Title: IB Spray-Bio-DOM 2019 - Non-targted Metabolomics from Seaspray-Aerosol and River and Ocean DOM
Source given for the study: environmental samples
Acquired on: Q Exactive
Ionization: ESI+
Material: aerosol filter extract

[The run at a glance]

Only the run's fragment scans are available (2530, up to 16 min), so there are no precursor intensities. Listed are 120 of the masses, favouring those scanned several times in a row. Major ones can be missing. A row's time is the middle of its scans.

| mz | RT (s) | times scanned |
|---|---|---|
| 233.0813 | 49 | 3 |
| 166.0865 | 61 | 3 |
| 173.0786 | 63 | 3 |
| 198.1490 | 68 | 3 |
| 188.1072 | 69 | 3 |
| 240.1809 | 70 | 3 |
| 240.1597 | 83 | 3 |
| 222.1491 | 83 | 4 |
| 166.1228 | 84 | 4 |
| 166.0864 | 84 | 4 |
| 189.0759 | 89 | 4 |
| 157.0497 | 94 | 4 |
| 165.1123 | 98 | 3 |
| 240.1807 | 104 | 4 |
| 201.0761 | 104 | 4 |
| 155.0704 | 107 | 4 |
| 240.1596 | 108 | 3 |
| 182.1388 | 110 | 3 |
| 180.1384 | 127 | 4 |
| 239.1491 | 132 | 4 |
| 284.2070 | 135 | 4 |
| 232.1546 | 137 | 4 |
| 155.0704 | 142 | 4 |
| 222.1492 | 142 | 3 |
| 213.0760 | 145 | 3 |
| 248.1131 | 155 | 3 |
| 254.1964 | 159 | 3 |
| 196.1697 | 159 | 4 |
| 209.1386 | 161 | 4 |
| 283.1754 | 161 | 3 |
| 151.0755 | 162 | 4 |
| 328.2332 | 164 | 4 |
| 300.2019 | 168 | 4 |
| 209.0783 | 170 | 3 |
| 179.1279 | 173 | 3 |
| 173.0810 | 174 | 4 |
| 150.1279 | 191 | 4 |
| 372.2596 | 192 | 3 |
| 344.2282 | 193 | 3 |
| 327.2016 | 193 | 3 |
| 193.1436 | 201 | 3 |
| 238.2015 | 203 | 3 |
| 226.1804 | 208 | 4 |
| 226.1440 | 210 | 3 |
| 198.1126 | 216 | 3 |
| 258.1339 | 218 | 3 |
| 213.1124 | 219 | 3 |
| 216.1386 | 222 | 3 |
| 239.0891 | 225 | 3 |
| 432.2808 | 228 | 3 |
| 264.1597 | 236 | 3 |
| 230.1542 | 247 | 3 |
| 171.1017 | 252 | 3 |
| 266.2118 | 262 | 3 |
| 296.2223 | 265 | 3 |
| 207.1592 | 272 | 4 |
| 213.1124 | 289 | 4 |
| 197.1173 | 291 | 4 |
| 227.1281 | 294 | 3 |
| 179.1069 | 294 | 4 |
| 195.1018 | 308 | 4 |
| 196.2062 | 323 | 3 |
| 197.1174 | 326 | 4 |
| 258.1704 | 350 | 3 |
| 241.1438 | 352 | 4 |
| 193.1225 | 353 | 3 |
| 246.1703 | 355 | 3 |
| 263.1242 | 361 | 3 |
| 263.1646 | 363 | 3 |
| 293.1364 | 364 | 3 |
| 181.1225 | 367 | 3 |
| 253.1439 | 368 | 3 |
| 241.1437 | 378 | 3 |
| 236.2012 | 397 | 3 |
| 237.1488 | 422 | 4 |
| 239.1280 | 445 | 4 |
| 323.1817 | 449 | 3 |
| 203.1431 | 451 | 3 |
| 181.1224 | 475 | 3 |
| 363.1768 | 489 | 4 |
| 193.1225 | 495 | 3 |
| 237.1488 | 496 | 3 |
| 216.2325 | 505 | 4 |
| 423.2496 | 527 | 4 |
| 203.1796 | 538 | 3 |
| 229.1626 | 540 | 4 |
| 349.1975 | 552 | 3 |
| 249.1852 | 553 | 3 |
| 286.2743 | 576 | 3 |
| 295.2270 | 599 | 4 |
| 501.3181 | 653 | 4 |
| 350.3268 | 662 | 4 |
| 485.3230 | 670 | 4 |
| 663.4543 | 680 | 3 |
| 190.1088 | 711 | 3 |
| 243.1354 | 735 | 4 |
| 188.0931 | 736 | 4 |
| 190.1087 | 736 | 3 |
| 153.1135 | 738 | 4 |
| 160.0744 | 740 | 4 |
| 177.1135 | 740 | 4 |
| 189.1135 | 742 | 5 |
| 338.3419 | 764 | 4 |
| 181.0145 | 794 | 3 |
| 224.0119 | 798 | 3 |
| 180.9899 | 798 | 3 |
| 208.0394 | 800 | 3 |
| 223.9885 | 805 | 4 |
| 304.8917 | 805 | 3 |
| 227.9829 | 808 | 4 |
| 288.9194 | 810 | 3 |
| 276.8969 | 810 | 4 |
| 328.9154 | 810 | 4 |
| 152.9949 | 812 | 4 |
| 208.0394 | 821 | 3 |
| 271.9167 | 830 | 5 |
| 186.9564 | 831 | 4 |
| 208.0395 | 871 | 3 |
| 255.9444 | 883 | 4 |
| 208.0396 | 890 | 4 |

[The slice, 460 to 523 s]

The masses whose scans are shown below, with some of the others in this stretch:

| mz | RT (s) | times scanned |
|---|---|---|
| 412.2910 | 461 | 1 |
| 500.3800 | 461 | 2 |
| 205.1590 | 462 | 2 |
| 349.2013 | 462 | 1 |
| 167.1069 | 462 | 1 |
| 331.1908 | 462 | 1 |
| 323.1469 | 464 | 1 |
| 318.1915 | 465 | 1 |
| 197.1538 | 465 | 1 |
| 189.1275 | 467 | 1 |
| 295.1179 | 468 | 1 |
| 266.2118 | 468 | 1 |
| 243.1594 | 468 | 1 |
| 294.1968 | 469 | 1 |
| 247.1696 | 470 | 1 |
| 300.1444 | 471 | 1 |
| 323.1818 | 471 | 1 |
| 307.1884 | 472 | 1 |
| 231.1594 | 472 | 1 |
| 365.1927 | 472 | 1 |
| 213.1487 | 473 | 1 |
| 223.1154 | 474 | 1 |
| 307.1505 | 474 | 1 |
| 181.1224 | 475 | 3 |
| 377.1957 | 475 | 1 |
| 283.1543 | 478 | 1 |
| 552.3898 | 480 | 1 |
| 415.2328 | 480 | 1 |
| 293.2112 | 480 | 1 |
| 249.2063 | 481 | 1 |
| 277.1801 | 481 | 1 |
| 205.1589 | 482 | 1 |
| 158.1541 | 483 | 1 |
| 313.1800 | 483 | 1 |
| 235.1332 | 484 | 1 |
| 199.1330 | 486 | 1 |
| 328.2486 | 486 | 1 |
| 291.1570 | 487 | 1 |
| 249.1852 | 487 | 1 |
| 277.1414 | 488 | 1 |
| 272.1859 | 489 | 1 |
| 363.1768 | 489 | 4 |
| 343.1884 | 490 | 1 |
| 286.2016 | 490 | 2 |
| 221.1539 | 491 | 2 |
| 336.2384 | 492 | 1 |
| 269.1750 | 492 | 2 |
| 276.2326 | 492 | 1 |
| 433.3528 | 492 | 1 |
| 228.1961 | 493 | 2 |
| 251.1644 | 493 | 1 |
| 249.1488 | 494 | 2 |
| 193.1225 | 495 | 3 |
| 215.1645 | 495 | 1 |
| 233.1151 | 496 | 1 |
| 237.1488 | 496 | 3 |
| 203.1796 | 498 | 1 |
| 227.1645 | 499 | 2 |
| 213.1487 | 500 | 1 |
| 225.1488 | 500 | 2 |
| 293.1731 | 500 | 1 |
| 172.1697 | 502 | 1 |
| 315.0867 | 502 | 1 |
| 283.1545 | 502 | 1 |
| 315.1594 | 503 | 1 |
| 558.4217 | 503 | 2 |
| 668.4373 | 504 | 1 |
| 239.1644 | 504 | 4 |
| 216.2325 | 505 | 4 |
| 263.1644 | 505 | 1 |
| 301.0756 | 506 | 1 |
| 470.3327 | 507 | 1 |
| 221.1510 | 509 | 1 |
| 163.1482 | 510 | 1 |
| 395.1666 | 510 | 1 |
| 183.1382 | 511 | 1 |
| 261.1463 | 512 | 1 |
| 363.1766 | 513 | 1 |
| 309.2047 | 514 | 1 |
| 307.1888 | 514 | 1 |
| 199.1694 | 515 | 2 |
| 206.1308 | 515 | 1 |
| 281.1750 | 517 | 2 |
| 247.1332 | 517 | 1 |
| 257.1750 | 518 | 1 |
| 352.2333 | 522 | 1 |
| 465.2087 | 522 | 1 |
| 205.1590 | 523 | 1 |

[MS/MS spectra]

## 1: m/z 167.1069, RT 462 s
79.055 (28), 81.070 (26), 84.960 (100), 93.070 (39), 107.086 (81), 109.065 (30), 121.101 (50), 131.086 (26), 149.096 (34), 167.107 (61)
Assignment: Composition C10H15O2+; not identified further.
Peak assignments: m/z 167.107 C10H15O2+ precursor; m/z 149.096 C10H13O+ (loss of H2O); m/z 131.086 C10H11+ (loss of 2 H2O); m/z 109.065 C7H9O+ (loss of C3H6O); m/z 107.086 C8H11+ (loss of C2H4O2); m/z 93.070 C7H9+ (loss of C3H6O2); m/z 81.070 C6H9+ (loss of C4H6O2); m/z 79.055 C6H7+ (loss of C4H8O2)

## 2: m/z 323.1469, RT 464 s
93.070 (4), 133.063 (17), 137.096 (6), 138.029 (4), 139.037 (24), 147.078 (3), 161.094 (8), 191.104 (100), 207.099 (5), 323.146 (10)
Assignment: Likely formula C15H24O6 ([M+Na]+, ion C15H24NaO6+).
Peak assignments: m/z 323.146 C15H24NaO6+ precursor; m/z 207.099 C10H16NaO3+ (loss of C5H8O3); m/z 191.104 C10H16NaO2+ (loss of C5H8O4); m/z 161.094 C9H14NaO+ (loss of C6H10O5); m/z 139.037 C5H8NaO3+ (loss of C10H16O3); m/z 137.096 C9H13O+ (loss of C6H11NaO5); m/z 133.063 C7H10NaO+ (loss of C8H14O5)

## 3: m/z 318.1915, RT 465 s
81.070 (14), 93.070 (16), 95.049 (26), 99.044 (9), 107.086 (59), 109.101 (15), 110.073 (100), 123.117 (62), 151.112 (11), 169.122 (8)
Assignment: Appears at about the same time as scan 2, and together they fit one molecule, C15H24O6, as [M+Na]+ there and [M+NH4]+ here. So this ion is probably C15H28NO6+.
Peak assignments: m/z 169.122 C10H17O2+ (loss of C5H11NO4); m/z 151.112 C10H15O+ (loss of C5H13NO5); m/z 123.117 C9H15+ (loss of C6H13NO6); m/z 109.101 C8H13+; m/z 107.086 C8H11+; m/z 99.044 C5H7O2+; m/z 95.049 C6H7O+; m/z 93.070 C7H9+; m/z 81.070 C6H9+

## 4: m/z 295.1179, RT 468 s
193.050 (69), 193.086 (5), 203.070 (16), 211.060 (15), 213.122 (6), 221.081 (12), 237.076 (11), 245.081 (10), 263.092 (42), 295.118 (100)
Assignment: Tentative composition C15H19O6+.
Peak assignments: m/z 295.118 C15H19O6+ precursor; m/z 263.092 C14H15O5+ (loss of CH4O); m/z 245.081 C14H13O4+; m/z 237.076 C12H13O5+ (loss of C3H6O); m/z 221.081 C12H13O4+ (loss of C3H6O2); m/z 211.060 C10H11O5+ (loss of C5H8O); m/z 203.070 C12H11O3+ (loss of C3H8O3); m/z 193.086 C11H13O3+ (loss of C4H6O3); m/z 193.050 C10H9O4+ (loss of C5H10O2)

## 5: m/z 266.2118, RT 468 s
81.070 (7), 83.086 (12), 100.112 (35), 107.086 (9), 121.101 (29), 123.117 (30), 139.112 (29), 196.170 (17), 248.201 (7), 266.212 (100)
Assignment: Composition C16H28NO2+; not identified further.
Peak assignments: m/z 266.212 C16H28NO2+ precursor; m/z 248.201 C16H26NO+ (loss of H2O); m/z 196.170 C12H22NO+ (loss of C4H6O); m/z 139.112 C9H15O+ (loss of C7H13NO); m/z 123.117 C9H15+ (loss of C7H13NO2); m/z 107.086 C8H11+ (loss of C8H17NO2); m/z 100.112 C6H14N+ (loss of C10H14O2); m/z 83.086 C6H11+ (loss of C10H17NO2); m/z 81.070 C6H9+ (loss of C10H19NO2)

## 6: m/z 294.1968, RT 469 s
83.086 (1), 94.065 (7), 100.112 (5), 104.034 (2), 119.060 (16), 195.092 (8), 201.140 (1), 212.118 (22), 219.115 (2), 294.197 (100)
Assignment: Likely formula C19H23N3 ([M+H]+, ion C19H24N3+). Likely class: Benzene and substituted derivatives.
Possible structures for C19H23N3 [M+H]+ (probability): 0.30 2-cyclohexyl-1,3-diphenylguanidine, c1ccc(NC(=NC2CCCCC2)Nc2ccccc2)cc1; 0.70 not listed
Peak assignments: m/z 294.197 C19H24N3+ precursor; m/z 212.118 C13H14N3+ (loss of C6H10); m/z 201.140 C13H17N2+ (loss of C6H7N); m/z 195.092 C13H11N2+ (loss of C6H13N); m/z 119.060 C7H7N2+ (loss of C12H17N); m/z 100.112 C6H14N+ (loss of C13H10N2); m/z 94.065 C6H8N+; m/z 83.086 C6H11+

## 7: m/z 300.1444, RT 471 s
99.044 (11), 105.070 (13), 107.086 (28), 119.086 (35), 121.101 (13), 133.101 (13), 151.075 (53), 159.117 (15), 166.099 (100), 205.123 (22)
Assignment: Tentative composition C14H22NO6+.
Possible structures for C14H18O6 [M+NH4]+ (probability): 0.14 CC1CCC2C(=O)C(=O)OC3OC4(C)CCC1C32OO4; 0.86 not listed
Peak assignments: m/z 205.123 C13H17O2+ (loss of CH5NO4); m/z 166.099 C10H14O2+•; m/z 159.117 C12H15+ (loss of C2H7NO6); m/z 151.075 C9H11O2+ (loss of C5H11NO4); m/z 119.086 C9H11+ (loss of C5H11NO6); m/z 107.086 C8H11+ (loss of C6H11NO6); m/z 105.070 C8H9+ (loss of C6H13NO6); m/z 99.044 C5H7O2+

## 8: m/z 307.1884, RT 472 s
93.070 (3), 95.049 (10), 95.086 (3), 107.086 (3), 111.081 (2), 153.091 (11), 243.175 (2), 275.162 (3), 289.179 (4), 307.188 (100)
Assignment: Composition C16H28NaO4+; not identified further. This ion alone may not settle the call.
Peak assignments: m/z 307.188 C16H28NaO4+ precursor; m/z 275.162 C15H24NaO3+ (loss of CH4O); m/z 153.091 C9H13O2+ (loss of C7H15NaO2); m/z 111.081 C7H11O+ (loss of C9H17NaO3); m/z 107.086 C8H11+; m/z 95.086 C7H11+; m/z 95.049 C6H7O+; m/z 93.070 C7H9+

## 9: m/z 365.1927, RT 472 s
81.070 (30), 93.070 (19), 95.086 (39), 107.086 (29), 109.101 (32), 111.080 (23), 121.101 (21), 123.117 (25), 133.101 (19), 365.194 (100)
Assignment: C18H30NaO6+ fits the precursor's mass; [M+Na]+ of C18H30O6. Structure not assigned.
Peak assignments: m/z 365.194 C18H30NaO6+ precursor; m/z 123.117 C9H15+; m/z 111.080 C7H11O+; m/z 109.101 C8H13+; m/z 107.086 C8H11+; m/z 95.086 C7H11+; m/z 93.070 C7H9+; m/z 81.070 C6H9+

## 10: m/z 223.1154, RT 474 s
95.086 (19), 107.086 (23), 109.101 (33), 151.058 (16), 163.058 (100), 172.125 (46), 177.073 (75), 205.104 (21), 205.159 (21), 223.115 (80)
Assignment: Composition C13H19OS+; not identified further.
Peak assignments: m/z 223.115 C13H19OS+ precursor; m/z 205.104 C13H17S+ (loss of H2O); m/z 177.073 C11H13S+ (loss of C2H6O); m/z 172.125 C13H16+•; m/z 163.058 C10H11S+ (loss of C3H8O); m/z 151.058 C9H11S+ (loss of C4H8O); m/z 109.101 C8H13+ (loss of C5H6OS); m/z 107.086 C8H11+ (loss of C5H8OS); m/z 95.086 C7H11+ (loss of C6H8OS)

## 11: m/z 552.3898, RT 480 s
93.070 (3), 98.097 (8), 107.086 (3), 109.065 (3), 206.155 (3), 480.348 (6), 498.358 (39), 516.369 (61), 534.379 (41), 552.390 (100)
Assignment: Composition C31H54NO7+; not identified further.
Peak assignments: m/z 552.390 C31H54NO7+ precursor; m/z 534.379 C31H52NO6+ (loss of H2O); m/z 516.369 C31H50NO5+ (loss of 2 H2O); m/z 498.358 C31H48NO4+ (loss of 3 H2O); m/z 480.348 C31H46NO3+; m/z 206.155 C13H20NO+; m/z 109.065 C7H9O+; m/z 107.086 C8H11+; m/z 98.097 C6H12N+; m/z 93.070 C7H9+

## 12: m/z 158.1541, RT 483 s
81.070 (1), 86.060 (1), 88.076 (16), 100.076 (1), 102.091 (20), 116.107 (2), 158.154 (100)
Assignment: Composition C9H20NO+; not identified further.
Peak assignments: m/z 158.154 C9H20NO+ precursor; m/z 116.107 C6H14NO+ (loss of C3H6); m/z 102.091 C5H12NO+ (loss of C4H8); m/z 88.076 C4H10NO+ (loss of C5H10)

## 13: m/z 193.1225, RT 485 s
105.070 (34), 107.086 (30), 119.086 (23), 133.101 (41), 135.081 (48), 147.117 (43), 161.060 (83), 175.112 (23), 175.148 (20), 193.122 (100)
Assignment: Composition C12H17O2+; not identified further.
Peak assignments: m/z 193.122 C12H17O2+ precursor; m/z 175.112 C12H15O+ (loss of H2O); m/z 147.117 C11H15+ (loss of CH2O2); m/z 135.081 C9H11O+ (loss of C3H6O); m/z 119.086 C9H11+ (loss of C3H6O2); m/z 107.086 C8H11+ (loss of C4H6O2); m/z 105.070 C8H9+ (loss of C4H8O2)

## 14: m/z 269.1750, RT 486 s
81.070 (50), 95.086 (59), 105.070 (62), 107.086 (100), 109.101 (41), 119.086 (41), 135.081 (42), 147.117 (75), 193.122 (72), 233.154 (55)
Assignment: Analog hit: FA 18:2;O3 | [M+H-H2O]+ | delta -42.0470 | -C3H6. That gives C15H25O4+. The link is tentative.
Peak assignments: m/z 233.154 C15H21O2+ (loss of 2 H2O); m/z 193.122 C12H17O2+ (loss of C3H8O2); m/z 147.117 C11H15+ (loss of C4H10O4); m/z 135.081 C9H11O+ (loss of C6H14O3); m/z 119.086 C9H11+ (loss of C6H14O4); m/z 109.101 C8H13+ (loss of C7H12O4); m/z 107.086 C8H11+ (loss of C7H14O4); m/z 105.070 C8H9+ (loss of C7H16O4); m/z 95.086 C7H11+ (loss of C8H14O4); m/z 81.070 C6H9+ (loss of C9H16O4)

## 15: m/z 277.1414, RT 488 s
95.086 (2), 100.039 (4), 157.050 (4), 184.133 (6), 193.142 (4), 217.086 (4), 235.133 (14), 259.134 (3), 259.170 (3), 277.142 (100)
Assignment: Composition C14H22NaO4+; not identified further. This ion alone may not settle the call.
Peak assignments: m/z 277.142 C14H22NaO4+ precursor; m/z 235.133 C14H19O3+; m/z 157.050 C7H9O4+ (loss of C7H13Na); m/z 95.086 C7H11+ (loss of C7H11NaO4)

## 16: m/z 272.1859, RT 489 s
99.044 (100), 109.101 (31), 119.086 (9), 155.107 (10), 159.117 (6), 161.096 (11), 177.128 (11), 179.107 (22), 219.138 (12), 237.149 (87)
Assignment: Likely formula C14H22O4 ([M+NH4]+, ion C14H26NO4+).
Peak assignments: m/z 237.149 C14H21O3+ (loss of H2O + NH3); m/z 219.138 C14H19O2+ (loss of 2 H2O + NH3); m/z 179.107 C11H15O2+; m/z 177.128 C12H17O+; m/z 161.096 C11H13O+; m/z 159.117 C12H15+; m/z 155.107 C9H15O2+ (loss of C5H11NO2); m/z 119.086 C9H11+; m/z 109.101 C8H13+ (loss of C6H13NO4); m/z 99.044 C5H7O2+ (loss of C9H19NO2)

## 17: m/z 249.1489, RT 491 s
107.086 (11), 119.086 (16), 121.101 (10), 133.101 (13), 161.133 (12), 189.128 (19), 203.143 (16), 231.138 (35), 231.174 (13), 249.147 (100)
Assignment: Composition C15H21O3+; not identified further.
Peak assignments: m/z 249.147 C15H21O3+ precursor; m/z 231.138 C15H19O2+ (loss of H2O); m/z 203.143 C14H19O+ (loss of CH2O2); m/z 189.128 C13H17O+ (loss of C2H4O2); m/z 161.133 C12H17+ (loss of C3H4O3); m/z 119.086 C9H11+ (loss of C6H10O3); m/z 107.086 C8H11+ (loss of C7H10O3)

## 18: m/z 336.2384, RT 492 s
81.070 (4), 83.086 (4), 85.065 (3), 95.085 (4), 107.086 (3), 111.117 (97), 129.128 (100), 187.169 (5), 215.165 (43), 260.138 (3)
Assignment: Likely formula C16H30O6 ([M+NH4]+, ion C16H34NO6+).
Peak assignments: m/z 215.165 C12H23O3+ (loss of C4H11NO3); m/z 187.169 C11H23O2+ (loss of C5H11NO4); m/z 129.128 C8H17O+; m/z 111.117 C8H15+; m/z 95.085 C7H11+; m/z 81.070 C6H9+

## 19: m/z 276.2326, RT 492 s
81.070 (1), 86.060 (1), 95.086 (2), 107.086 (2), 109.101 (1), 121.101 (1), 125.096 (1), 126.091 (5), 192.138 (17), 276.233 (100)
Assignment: Composition C18H30NO+; not identified further.
Peak assignments: m/z 276.233 C18H30NO+ precursor; m/z 192.138 C12H18NO+ (loss of C6H12); m/z 126.091 C7H12NO+ (loss of C11H18); m/z 125.096 C8H13O+ (loss of C10H17N); m/z 109.101 C8H13+ (loss of C10H17NO); m/z 107.086 C8H11+ (loss of C10H19NO); m/z 95.086 C7H11+ (loss of C11H19NO); m/z 86.060 C4H8NO+ (loss of C14H22); m/z 81.070 C6H9+ (loss of C12H21NO)

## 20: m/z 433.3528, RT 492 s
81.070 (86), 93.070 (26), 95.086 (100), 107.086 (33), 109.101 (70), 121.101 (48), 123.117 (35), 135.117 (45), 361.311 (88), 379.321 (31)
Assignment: Likely formula C24H48O6 ([M+H]+, ion C24H49O6+). Likely class: Fatty Acyls.
Peak assignments: m/z 379.321 C24H43O3+ (loss of 3 H2O); m/z 361.311 C24H41O2+; m/z 135.117 C10H15+; m/z 123.117 C9H15+; m/z 109.101 C8H13+; m/z 107.086 C8H11+; m/z 95.086 C7H11+; m/z 93.070 C7H9+; m/z 81.070 C6H9+

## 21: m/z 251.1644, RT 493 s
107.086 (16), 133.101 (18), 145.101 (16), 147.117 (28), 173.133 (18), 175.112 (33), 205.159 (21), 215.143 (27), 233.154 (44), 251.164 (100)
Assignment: Level 3: related to the [M+H]+ ion of Damsin, C=C1C(=O)OC2C1CCC(C)C1CCC(=O)C12C, with +H2 (+2.0157 Da). That gives C15H22O3 ([M+H]+). Probably two more hydrogens (a reduced form); the site is not known. The scaffold is a hypothesis.
Peak assignments: m/z 251.164 C15H23O3+ precursor; m/z 233.154 C15H21O2+ (loss of H2O); m/z 215.143 C15H19O+ (loss of 2 H2O); m/z 205.159 C14H21O+ (loss of CH2O2); m/z 175.112 C12H15O+ (loss of C3H8O2); m/z 173.133 C13H17+ (loss of C2H6O3); m/z 147.117 C11H15+ (loss of C4H8O3); m/z 145.101 C11H13+ (loss of C4H10O3); m/z 107.086 C8H11+ (loss of C7H12O3)

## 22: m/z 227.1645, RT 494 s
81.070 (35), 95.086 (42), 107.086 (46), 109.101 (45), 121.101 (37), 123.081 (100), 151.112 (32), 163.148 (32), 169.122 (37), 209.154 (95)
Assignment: Composition C13H23O3+; not identified further.
Peak assignments: m/z 209.154 C13H21O2+ (loss of H2O); m/z 169.122 C10H17O2+ (loss of C3H6O); m/z 163.148 C12H19+ (loss of CH2O2 + H2O); m/z 151.112 C10H15O+ (loss of C3H8O2); m/z 109.101 C8H13+ (loss of C5H10O3); m/z 107.086 C8H11+ (loss of C5H12O3); m/z 95.086 C7H11+ (loss of C6H12O3); m/z 81.070 C6H9+ (loss of C7H14O3)

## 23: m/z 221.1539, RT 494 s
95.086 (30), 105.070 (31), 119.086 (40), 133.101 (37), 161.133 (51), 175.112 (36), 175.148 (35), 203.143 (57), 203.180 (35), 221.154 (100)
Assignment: Composition C14H21O2+; not identified further.
Peak assignments: m/z 221.154 C14H21O2+ precursor; m/z 203.143 C14H19O+ (loss of H2O); m/z 175.148 C13H19+ (loss of CH2O2); m/z 175.112 C12H15O+ (loss of C2H6O); m/z 161.133 C12H17+ (loss of C2H4O2); m/z 119.086 C9H11+ (loss of C5H10O2); m/z 105.070 C8H9+ (loss of C6H12O2); m/z 95.086 C7H11+ (loss of C7H10O2)

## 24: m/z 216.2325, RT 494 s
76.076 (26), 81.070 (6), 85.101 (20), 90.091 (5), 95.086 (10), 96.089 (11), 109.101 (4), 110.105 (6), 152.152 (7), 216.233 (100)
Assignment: Likely formula C13H29NO ([M+H]+, ion C13H30NO+).
Peak assignments: m/z 216.233 C13H30NO+ precursor; m/z 109.101 C8H13+; m/z 95.086 C7H11+; m/z 90.091 C4H12NO+ (loss of C9H18); m/z 85.101 C6H13+ (loss of C7H17NO); m/z 81.070 C6H9+; m/z 76.076 C3H10NO+ (loss of C10H20)

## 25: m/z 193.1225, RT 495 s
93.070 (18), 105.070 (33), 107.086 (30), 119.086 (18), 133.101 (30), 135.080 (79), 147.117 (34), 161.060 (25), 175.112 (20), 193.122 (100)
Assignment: Composition C12H17O2+; not identified further.
Peak assignments: m/z 193.122 C12H17O2+ precursor; m/z 175.112 C12H15O+ (loss of H2O); m/z 147.117 C11H15+ (loss of CH2O2); m/z 135.080 C9H11O+ (loss of C3H6O); m/z 119.086 C9H11+ (loss of C3H6O2); m/z 107.086 C8H11+ (loss of C4H6O2); m/z 105.070 C8H9+ (loss of C4H8O2); m/z 93.070 C7H9+ (loss of C5H8O2)

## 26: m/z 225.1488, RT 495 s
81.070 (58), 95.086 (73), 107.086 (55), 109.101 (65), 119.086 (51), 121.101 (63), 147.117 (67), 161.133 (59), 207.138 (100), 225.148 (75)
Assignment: Likely formula C13H20O3 ([M+H]+, ion C13H21O3+).
Peak assignments: m/z 225.148 C13H21O3+ precursor; m/z 207.138 C13H19O2+ (loss of H2O); m/z 161.133 C12H17+ (loss of CH2O2 + H2O); m/z 147.117 C11H15+ (loss of C2H6O3); m/z 119.086 C9H11+ (loss of C4H10O3); m/z 109.101 C8H13+ (loss of C5H8O3); m/z 107.086 C8H11+ (loss of C5H10O3); m/z 95.086 C7H11+ (loss of C6H10O3); m/z 81.070 C6H9+ (loss of C7H12O3)

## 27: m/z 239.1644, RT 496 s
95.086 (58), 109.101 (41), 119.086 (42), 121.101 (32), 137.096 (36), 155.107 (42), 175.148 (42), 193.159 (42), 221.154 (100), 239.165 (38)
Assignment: Likely formula C14H22O3 ([M+H]+, ion C14H23O3+).
Peak assignments: m/z 239.165 C14H23O3+ precursor; m/z 221.154 C14H21O2+ (loss of H2O); m/z 193.159 C13H21O+ (loss of CH2O2); m/z 175.148 C13H19+ (loss of CH2O2 + H2O); m/z 155.107 C9H15O2+ (loss of C5H8O); m/z 137.096 C9H13O+ (loss of C5H10O2); m/z 119.086 C9H11+ (loss of C5H12O3); m/z 109.101 C8H13+ (loss of C6H10O3); m/z 95.086 C7H11+ (loss of C7H12O3)

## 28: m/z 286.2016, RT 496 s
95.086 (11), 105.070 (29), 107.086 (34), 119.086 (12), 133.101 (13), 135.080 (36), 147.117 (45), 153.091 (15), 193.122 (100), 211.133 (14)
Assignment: Composition C15H28NO4+; not identified further.
Peak assignments: m/z 211.133 C12H19O3+ (loss of C3H9NO); m/z 193.122 C12H17O2+; m/z 153.091 C9H13O2+ (loss of C6H15NO2); m/z 147.117 C11H15+; m/z 135.080 C9H11O+; m/z 119.086 C9H11+; m/z 107.086 C8H11+ (loss of C7H17NO4); m/z 105.070 C8H9+; m/z 95.086 C7H11+ (loss of C8H17NO4)

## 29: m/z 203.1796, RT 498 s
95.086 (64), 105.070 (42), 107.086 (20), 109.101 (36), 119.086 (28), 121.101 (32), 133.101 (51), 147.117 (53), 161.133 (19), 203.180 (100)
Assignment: Composition C15H23+; not identified further.
Peak assignments: m/z 203.180 C15H23+ precursor; m/z 161.133 C12H17+ (loss of C3H6); m/z 147.117 C11H15+ (loss of C4H8); m/z 119.086 C9H11+ (loss of C6H12); m/z 109.101 C8H13+ (loss of C7H10); m/z 107.086 C8H11+ (loss of C7H12); m/z 105.070 C8H9+ (loss of C7H14); m/z 95.086 C7H11+ (loss of C8H12)

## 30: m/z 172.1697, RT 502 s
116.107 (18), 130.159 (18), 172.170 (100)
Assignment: Likely formula C10H21NO ([M+H]+, ion C10H22NO+). Likely class: Carboxylic acids and derivatives.
Possible structures for C10H21NO [M+H]+ (probability): 0.39 N,N-Dibutylacetamide, CCCCN(CCCC)C(C)=O; 0.61 not listed
Peak assignments: m/z 172.170 C10H22NO+ precursor; m/z 130.159 C8H20N+ (loss of C2H2O); m/z 116.107 C6H14NO+ (loss of C4H8)

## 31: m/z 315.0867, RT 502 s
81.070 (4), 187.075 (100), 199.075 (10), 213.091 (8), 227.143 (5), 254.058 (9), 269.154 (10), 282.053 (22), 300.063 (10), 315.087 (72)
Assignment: Likely formula C17H14O6 ([M+H]+, ion C17H15O6+).
Possible structures for C17H14O6 [M+H]+ (probability): 0.04 2,8-dihydroxy-1,3-dimethoxy-7-methylanthracene-9,10-dione, COc1cc2c(c(OC)c1O)C(=O)c1c(ccc(C)c1O)C2=O; 0.04 1,3-dihydroxy-2,8-dimethoxy-6-methylanthraquinone, COc1cc(C)cc2c1C(=O)c1c(cc(O)c(OC)c1O)C2=O; 0.04 COc1ccc2c(c1OC)C(=O)c1cc(O)c(C)c(O)c1C2=O; 0.88 not listed
Peak assignments: m/z 315.087 C17H15O6+ precursor; m/z 282.053 C16H10O5+•; m/z 213.091 C14H13O2+ (loss of C3H2O4); m/z 199.075 C13H11O2+ (loss of C4H4O4); m/z 187.075 C12H11O2+ (loss of C5H4O4)

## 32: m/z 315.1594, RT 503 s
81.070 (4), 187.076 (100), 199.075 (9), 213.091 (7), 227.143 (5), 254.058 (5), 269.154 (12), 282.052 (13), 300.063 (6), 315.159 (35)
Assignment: Composition C19H23O4+; not identified further.
Peak assignments: m/z 315.159 C19H23O4+ precursor; m/z 269.154 C18H21O2+ (loss of CH2O2); m/z 227.143 C16H19O+ (loss of C3H4O3); m/z 213.091 C14H13O2+ (loss of C5H10O2); m/z 199.075 C13H11O2+ (loss of C6H12O2); m/z 187.076 C12H11O2+ (loss of C7H12O2); m/z 81.070 C6H9+

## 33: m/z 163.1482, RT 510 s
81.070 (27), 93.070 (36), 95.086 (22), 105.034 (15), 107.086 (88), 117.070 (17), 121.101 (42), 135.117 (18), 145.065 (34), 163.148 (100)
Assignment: Composition C12H19+; not identified further.
Peak assignments: m/z 163.148 C12H19+ precursor; m/z 135.117 C10H15+ (loss of C2H4); m/z 107.086 C8H11+ (loss of C4H8); m/z 95.086 C7H11+ (loss of C5H8); m/z 93.070 C7H9+ (loss of C5H10); m/z 81.070 C6H9+ (loss of C6H10)

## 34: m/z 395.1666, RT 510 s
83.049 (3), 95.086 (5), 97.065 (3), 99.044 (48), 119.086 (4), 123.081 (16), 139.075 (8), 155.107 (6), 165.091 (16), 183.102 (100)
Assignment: Low-mass fragments fit 165.091 C10H13O2+, 155.107 C9H15O2+, 139.075 C8H11O2+, 99.044 C5H7O2+.

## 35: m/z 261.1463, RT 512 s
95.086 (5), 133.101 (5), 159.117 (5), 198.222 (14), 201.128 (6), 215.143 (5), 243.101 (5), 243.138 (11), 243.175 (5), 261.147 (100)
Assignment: Composition C14H22NaO3+; not identified further. This ion alone may not settle the call.
Peak assignments: m/z 261.147 C14H22NaO3+ precursor; m/z 201.128 C14H17O+; m/z 159.117 C12H15+; m/z 95.086 C7H11+ (loss of C7H11NaO3)

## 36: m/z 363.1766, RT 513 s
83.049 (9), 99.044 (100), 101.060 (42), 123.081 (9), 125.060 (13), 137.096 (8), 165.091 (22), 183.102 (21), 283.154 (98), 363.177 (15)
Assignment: Low-mass fragments fit 165.091 C10H13O2+, 137.096 C9H13O+, 125.060 C7H9O2+, 101.060 C5H9O2+, 99.044 C5H7O2+, 83.049 C5H7O+.

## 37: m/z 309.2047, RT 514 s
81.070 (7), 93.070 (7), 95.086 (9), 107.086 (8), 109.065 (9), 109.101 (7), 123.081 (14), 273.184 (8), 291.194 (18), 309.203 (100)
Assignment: Losses from the precursor: H2O to 291.194, 2 H2O to 273.184. Low-mass fragments fit 109.101 C8H13+, 109.065 C7H9O+, 107.086 C8H11+, 95.086 C7H11+, 93.070 C7H9+, 81.070 C6H9+.

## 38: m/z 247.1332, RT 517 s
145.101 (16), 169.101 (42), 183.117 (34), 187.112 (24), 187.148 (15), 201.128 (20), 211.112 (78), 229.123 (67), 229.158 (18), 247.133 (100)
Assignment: Composition C15H19O3+; not identified further.
Peak assignments: m/z 247.133 C15H19O3+ precursor; m/z 229.123 C15H17O2+ (loss of H2O); m/z 211.112 C15H15O+ (loss of 2 H2O); m/z 201.128 C14H17O+ (loss of CH2O2); m/z 187.112 C13H15O+ (loss of C2H4O2); m/z 183.117 C14H15+ (loss of CH2O2 + H2O); m/z 169.101 C13H13+ (loss of C2H6O3); m/z 145.101 C11H13+ (loss of C4H6O3)

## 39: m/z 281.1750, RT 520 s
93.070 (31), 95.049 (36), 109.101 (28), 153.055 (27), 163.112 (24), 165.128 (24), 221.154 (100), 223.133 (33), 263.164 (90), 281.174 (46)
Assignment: Likely formula C16H24O4 ([M+H]+, ion C16H25O4+).
Peak assignments: m/z 281.174 C16H25O4+ precursor; m/z 263.164 C16H23O3+ (loss of H2O); m/z 223.133 C13H19O3+ (loss of C3H6O); m/z 221.154 C14H21O2+ (loss of C2H4O2); m/z 165.128 C11H17O+ (loss of C5H8O3); m/z 163.112 C11H15O+ (loss of C5H10O3); m/z 153.055 C8H9O3+ (loss of C8H16O); m/z 109.101 C8H13+ (loss of C8H12O4); m/z 95.049 C6H7O+ (loss of C10H18O3); m/z 93.070 C7H9+ (loss of C9H16O4)

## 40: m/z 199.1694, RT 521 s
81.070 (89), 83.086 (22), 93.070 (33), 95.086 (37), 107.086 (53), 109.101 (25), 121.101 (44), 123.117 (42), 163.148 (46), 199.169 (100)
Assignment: Likely formula C12H22O2 ([M+H]+, ion C12H23O2+).
Peak assignments: m/z 199.169 C12H23O2+ precursor; m/z 163.148 C12H19+ (loss of 2 H2O); m/z 123.117 C9H15+ (loss of C3H8O2); m/z 109.101 C8H13+ (loss of C4H10O2); m/z 107.086 C8H11+; m/z 95.086 C7H11+ (loss of C5H12O2); m/z 93.070 C7H9+; m/z 83.086 C6H11+ (loss of C6H12O2); m/z 81.070 C6H9+ (loss of C6H14O2)

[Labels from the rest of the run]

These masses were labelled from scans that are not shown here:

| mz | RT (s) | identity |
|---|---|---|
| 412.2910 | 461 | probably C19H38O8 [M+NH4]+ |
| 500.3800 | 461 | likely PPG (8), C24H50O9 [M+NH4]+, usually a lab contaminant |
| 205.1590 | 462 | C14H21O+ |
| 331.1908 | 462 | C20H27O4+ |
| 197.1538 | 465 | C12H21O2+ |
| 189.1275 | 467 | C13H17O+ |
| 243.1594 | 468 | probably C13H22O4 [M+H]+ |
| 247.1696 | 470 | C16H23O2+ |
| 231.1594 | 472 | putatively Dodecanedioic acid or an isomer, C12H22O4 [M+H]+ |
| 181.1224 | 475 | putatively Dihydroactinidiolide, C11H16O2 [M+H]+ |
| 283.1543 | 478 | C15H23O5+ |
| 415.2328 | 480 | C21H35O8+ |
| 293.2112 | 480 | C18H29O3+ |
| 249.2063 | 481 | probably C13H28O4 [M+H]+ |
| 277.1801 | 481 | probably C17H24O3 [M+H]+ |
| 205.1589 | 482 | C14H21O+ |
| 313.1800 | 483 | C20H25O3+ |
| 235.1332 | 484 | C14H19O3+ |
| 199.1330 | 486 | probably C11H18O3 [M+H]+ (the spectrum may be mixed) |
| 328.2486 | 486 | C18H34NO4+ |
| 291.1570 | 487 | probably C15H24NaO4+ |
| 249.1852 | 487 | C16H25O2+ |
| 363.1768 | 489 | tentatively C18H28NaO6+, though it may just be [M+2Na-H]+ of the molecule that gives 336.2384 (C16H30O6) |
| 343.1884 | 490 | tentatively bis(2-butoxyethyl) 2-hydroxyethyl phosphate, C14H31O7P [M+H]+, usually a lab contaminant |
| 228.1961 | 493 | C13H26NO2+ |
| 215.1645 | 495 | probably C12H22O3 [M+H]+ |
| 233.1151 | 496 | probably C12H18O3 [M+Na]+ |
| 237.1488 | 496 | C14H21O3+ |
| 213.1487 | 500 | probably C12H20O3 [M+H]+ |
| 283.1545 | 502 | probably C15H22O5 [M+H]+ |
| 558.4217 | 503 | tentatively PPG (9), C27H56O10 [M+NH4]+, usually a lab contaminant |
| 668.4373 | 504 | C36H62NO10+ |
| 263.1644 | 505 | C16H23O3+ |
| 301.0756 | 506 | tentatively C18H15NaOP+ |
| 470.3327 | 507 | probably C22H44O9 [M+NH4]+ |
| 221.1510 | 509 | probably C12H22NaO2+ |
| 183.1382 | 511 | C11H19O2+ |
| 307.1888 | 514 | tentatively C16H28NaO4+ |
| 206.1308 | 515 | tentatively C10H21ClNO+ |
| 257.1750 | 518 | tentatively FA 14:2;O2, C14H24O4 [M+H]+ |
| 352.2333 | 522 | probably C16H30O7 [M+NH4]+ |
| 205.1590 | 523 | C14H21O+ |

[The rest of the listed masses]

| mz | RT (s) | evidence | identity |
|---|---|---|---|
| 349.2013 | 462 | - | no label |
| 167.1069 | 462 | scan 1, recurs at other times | C10H15O2+ (perhaps background, or a peak's tail) |
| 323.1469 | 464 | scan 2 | probably C15H24O6 [M+Na]+ |
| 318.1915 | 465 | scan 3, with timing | probably [M+NH4]+ of the molecule that gives 323.1469 (C15H24O6) |
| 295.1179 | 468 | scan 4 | tentatively C15H19O6+ |
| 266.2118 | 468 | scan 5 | C16H28NO2+ |
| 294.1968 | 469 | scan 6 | probably C19H23N3 [M+H]+ |
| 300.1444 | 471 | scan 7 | tentatively C14H22NO6+ |
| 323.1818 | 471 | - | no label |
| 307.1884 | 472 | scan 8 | probably C16H28NaO4+ |
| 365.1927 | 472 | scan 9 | probably C18H30O6 [M+Na]+ |
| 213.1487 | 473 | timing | probably [M+H-H2O]+ of the molecule that gives 231.1594 (putatively Dodecanedioic acid or an isomer) |
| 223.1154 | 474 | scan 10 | C13H19OS+ |
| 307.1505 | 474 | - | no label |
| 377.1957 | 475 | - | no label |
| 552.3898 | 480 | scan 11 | C31H54NO7+ |
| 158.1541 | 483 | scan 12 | C9H20NO+ |
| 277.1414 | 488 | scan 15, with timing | probably [M+Na]+ of the molecule that gives 272.1859 (C14H22O4) |
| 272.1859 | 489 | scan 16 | probably C14H22O4 [M+NH4]+ |
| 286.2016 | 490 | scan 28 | C15H28NO4+ |
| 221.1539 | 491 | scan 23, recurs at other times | C14H21O2+ (perhaps background, or a peak's tail) |
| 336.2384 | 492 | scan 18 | probably C16H30O6 [M+NH4]+ |
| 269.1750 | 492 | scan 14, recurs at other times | C15H25O4+ (perhaps background, or a peak's tail) |
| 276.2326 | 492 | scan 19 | C18H30NO+ |
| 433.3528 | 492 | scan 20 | probably C24H48O6 [M+H]+ |
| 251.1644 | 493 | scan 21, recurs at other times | probably C15H22O3 [M+H]+ (perhaps background, or a peak's tail) |
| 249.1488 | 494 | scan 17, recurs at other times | C15H21O3+ (perhaps background, or a peak's tail) |
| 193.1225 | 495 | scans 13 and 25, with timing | probably [M+H-H2O]+ of the molecule that gives 233.1151 (C12H18O3) |
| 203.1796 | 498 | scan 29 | C15H23+ |
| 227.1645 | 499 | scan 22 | C13H23O3+ |
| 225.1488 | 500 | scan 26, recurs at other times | probably C13H20O3 [M+H]+ (perhaps background, or a peak's tail) |
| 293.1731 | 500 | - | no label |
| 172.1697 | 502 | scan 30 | probably C10H21NO [M+H]+ |
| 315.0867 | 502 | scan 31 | probably C17H14O6 [M+H]+ |
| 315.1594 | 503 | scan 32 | C19H23O4+ |
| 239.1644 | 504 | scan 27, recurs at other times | probably C14H22O3 [M+H]+ (perhaps background, or a peak's tail) |
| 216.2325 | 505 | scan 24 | probably C13H29NO [M+H]+ |
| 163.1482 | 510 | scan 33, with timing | probably [M+H-2H2O]+ of the molecule that gives 199.1694 (C12H22O2) |
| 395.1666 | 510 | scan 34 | no label |
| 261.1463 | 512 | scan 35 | probably C14H22NaO3+ |
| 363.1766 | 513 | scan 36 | no label |
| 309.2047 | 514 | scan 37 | no label |
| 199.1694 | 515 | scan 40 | probably C12H22O2 [M+H]+ |
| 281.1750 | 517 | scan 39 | probably C16H24O4 [M+H]+ |
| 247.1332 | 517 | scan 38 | C15H19O3+ |
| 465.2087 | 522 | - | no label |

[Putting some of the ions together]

- At 464 s, 2 masses probably come from one molecule, C15H24O6: 323.1469 [M+Na]+ and 318.1915 [M+NH4]+.
- At 472 s, 2 masses probably come from one molecule, putatively Dodecanedioic acid or an isomer (C12H22O4): 231.1594 [M+H]+ and 213.1487 [M+H-H2O]+.
- At 489 s, 2 masses probably come from one molecule, C14H22O4: 272.1859 [M+NH4]+ and 277.1414 [M+Na]+.
- At 496 s, 2 masses probably come from one molecule, C12H18O3: 233.1151 [M+Na]+ and 193.1225 [M+H-H2O]+.
- At 515 s, 2 masses probably come from one molecule, C12H22O2: 199.1694 [M+H]+ and 163.1482 [M+H-2H2O]+.